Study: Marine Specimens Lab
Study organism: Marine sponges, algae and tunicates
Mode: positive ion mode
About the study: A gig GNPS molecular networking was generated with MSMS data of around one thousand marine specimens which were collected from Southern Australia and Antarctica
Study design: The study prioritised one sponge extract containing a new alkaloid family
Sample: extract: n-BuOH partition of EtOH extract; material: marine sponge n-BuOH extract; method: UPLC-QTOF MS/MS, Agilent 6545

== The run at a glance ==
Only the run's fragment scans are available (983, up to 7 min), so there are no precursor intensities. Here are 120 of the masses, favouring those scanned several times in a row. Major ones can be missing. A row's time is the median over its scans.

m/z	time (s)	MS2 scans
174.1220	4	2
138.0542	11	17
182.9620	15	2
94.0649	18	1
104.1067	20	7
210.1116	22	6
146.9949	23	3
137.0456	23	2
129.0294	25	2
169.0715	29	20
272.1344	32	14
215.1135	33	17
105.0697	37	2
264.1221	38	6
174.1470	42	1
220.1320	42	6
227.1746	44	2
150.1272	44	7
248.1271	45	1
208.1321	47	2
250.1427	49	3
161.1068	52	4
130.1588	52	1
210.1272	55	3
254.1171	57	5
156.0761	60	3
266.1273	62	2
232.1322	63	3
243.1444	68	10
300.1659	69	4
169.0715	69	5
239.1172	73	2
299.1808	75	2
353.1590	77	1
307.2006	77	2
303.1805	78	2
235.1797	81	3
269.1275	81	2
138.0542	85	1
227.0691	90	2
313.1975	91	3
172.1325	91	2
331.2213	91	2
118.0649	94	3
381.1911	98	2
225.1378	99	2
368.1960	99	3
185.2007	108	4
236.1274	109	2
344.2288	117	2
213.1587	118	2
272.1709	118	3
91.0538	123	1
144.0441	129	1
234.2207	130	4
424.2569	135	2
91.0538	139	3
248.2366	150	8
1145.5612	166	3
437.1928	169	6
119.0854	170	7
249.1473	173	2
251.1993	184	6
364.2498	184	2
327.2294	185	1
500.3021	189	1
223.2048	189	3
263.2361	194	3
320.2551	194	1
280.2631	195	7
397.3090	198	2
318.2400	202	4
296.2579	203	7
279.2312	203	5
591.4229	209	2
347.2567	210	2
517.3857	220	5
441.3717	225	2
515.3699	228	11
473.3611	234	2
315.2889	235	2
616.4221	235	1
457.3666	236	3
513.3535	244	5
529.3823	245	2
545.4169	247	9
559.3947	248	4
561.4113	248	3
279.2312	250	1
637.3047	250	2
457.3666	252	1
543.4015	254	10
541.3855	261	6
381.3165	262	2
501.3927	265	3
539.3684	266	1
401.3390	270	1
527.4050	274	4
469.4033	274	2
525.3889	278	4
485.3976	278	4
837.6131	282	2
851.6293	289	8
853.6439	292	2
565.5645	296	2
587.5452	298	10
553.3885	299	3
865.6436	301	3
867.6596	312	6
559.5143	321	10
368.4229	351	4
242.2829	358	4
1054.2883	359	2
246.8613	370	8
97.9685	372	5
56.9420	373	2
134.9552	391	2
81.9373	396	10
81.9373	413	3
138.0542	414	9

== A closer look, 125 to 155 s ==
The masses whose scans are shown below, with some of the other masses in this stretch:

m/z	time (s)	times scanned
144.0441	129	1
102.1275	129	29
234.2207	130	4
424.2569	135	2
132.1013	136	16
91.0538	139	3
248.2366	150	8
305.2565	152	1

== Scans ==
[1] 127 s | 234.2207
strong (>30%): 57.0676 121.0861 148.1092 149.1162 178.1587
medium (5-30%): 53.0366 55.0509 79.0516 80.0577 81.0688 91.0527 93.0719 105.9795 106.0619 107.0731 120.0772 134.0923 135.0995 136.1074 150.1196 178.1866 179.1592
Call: Ion C16H28N+, likely [M+H]+ of C16H27N; structure open. Much of the strong signal is not assigned to this ion.

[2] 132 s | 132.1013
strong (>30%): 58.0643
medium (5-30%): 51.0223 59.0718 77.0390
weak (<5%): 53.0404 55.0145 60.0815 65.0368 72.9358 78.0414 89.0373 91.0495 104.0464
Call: Ion formula C6H14NO2+; adduct and structure open.
Peaks:
  m/z 51.0223 C4H3+
  m/z 58.0643 C3H8N+ (loss of C3H6O2)
  m/z 60.0815 C3H10N+ (loss of C3H4O2)
Ranked candidates:
  14% Alanine betaine, CC(C(=O)[O-])[N+](C)(C)C as [M+H]+
  6% (2-methoxy-2-oxoethyl)-trimethylazanium, COC(=O)C[N+](C)(C)C as [M]+
  5% Beta-alanine betaine, C[N+](C)(C)CCC(=O)[O-] as [M+H]+
  3% (3-hydroxy-2-oxopropyl)-trimethylazanium, C[N+](C)(C)CC(=O)CO as [M]+
  72% not listed

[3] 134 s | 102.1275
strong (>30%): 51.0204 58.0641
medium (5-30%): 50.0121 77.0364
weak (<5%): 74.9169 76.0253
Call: Ion formula C6H16N+; adduct and structure open. This scan alone may not settle the call. Much of the strong signal is not assigned to this ion.

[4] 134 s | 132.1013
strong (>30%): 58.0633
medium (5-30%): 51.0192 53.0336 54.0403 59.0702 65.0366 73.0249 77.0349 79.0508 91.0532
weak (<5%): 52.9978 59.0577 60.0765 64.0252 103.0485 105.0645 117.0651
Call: Ion formula C6H14NO2+; adduct and structure open. This scan alone may not settle the call. Much of the strong signal is not assigned to this ion.

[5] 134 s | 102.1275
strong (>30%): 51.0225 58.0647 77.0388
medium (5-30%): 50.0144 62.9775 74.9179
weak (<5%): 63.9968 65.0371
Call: Ion C6H16N+, likely [M+H]+ of C6H15N; structure open.

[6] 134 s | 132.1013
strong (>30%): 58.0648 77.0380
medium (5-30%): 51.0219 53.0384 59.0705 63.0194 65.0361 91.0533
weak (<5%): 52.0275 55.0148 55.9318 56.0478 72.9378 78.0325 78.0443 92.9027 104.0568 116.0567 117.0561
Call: Ion formula C6H14NO2+; adduct and structure open. This scan alone may not settle the call.
Peaks:
  m/z 51.0219 C4H3+
  m/z 53.0384 C4H5+
  m/z 58.0648 C3H8N+ (loss of C3H6O2)
Ranked candidates:
  4% (3-hydroxy-2-oxopropyl)-trimethylazanium, C[N+](C)(C)CC(=O)CO as [M]+
  4% Alanine betaine, CC(C(=O)[O-])[N+](C)(C)C as [M]+
  3% (2-methoxy-2-oxoethyl)-trimethylazanium, COC(=O)C[N+](C)(C)C as [M]+
  89% not listed

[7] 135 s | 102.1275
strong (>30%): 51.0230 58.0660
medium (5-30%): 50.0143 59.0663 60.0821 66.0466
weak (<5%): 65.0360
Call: Ion C6H16N+, likely [M+H]+ of C6H15N; structure open.

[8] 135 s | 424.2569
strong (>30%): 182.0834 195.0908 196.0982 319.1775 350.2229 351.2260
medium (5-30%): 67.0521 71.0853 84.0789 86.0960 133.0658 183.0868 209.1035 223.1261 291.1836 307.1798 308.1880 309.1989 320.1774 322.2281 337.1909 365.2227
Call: By mass alone: 86.0960 C5H12N+, 71.0853 C5H11+. No formula scored well. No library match.

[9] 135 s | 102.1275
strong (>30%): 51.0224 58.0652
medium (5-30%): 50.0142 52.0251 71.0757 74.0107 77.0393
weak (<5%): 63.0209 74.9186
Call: Ion C6H16N+, likely [M+H]+ of C6H15N; structure open.

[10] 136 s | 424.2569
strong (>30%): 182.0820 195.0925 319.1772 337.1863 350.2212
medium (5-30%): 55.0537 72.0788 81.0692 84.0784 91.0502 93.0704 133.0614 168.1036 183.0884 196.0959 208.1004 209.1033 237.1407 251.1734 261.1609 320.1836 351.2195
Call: By mass alone: 93.0704 C7H9+, 55.0537 C4H7+. No formula scored well. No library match.

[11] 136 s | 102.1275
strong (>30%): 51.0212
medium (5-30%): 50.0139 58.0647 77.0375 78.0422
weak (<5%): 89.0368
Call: Ion formula C6H16N+; adduct and structure open. This scan alone may not settle the call. Much of the strong signal is not assigned to this ion.

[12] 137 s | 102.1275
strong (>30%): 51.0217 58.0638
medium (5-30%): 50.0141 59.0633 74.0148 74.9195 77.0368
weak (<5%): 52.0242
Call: Ion C6H16N+, likely [M+H]+ of C6H15N; structure open.

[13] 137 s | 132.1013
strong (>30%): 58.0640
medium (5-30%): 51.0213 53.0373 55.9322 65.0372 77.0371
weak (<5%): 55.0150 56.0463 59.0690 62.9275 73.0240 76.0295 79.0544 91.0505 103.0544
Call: Ion formula C6H14NO2+; adduct and structure open. This scan alone may not settle the call.
Peaks:
  m/z 53.0373 C4H5+
  m/z 58.0640 C3H8N+ (loss of C3H6O2)
  m/z 65.0372 C5H5+
  m/z 79.0544 C6H7+ (loss of 2 H2O + NH3)
Ranked candidates:
  4% (3-hydroxy-2-oxopropyl)-trimethylazanium, C[N+](C)(C)CC(=O)CO as [M]+
  4% Alanine betaine, CC(C(=O)[O-])[N+](C)(C)C as [M]+
  3% (2-methoxy-2-oxoethyl)-trimethylazanium, COC(=O)C[N+](C)(C)C as [M]+
  89% not listed

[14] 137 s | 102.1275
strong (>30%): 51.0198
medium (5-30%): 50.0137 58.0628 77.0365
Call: Ion formula C6H16N+; adduct and structure open. This scan alone may not settle the call. Much of the strong signal is not assigned to this ion.

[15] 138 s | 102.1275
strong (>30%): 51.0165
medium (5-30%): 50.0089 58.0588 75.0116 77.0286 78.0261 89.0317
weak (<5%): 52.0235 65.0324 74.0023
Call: Tentative composition C6H16N+. Much of the strong signal is not assigned to this ion.

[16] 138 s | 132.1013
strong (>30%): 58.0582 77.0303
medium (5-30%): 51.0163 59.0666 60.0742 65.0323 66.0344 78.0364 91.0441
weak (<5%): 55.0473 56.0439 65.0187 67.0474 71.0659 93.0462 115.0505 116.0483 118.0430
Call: Ion formula C6H14NO2+; adduct and structure open. This scan alone may not settle the call. Much of the strong signal is not assigned to this ion.

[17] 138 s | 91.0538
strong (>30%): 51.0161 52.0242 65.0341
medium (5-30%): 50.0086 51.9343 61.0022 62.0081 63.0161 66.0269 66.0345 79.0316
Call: Tentative composition C7H7+. This scan alone may not settle the call. Much of the strong signal is not assigned to this ion.

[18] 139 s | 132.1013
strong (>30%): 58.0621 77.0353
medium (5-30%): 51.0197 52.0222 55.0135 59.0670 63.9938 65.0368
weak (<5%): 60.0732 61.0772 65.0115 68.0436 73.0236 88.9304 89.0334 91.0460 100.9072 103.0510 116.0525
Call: Ion formula C6H14NO2+; adduct and structure open. This scan alone may not settle the call. Much of the strong signal is not assigned to this ion.

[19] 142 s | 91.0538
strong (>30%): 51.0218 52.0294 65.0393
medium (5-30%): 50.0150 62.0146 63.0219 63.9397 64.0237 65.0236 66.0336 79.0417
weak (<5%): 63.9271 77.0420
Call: Ion formula C7H7+; adduct and structure open.
Peaks:
  m/z 51.0218 C4H3+ (loss of C3H4)
  m/z 63.0219 C5H3+ (loss of C2H4)
  m/z 65.0393 C5H5+ (loss of C2H2)

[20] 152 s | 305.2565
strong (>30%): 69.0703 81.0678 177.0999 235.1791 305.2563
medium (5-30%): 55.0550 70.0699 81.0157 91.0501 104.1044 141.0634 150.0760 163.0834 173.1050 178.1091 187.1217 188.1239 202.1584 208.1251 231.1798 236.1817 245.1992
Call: By mass alone: 69.0703 C5H9+, 55.0550 C4H7+. No formula scored well. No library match.

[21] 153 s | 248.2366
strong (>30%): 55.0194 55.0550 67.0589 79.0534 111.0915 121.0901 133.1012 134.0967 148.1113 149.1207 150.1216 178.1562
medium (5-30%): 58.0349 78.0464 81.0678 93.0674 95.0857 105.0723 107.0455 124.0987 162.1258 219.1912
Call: Tentative composition C17H30N+. Much of the strong signal is not assigned to this ion.

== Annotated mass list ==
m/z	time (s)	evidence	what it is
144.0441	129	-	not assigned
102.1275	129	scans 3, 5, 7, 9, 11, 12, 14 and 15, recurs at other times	probably C6H15N [M+H]+ (perhaps background, or a peak's tail)
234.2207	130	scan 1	probably C16H27N [M+H]+ (the spectrum may be mixed)
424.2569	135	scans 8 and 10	not assigned
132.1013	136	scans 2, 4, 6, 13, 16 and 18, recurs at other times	C6H14NO2+ (perhaps background, or a peak's tail)
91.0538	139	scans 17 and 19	tentatively C7H7+ (the spectrum may be mixed)
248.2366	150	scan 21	tentatively C17H30N+ (the spectrum may be mixed)
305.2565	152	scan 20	not assigned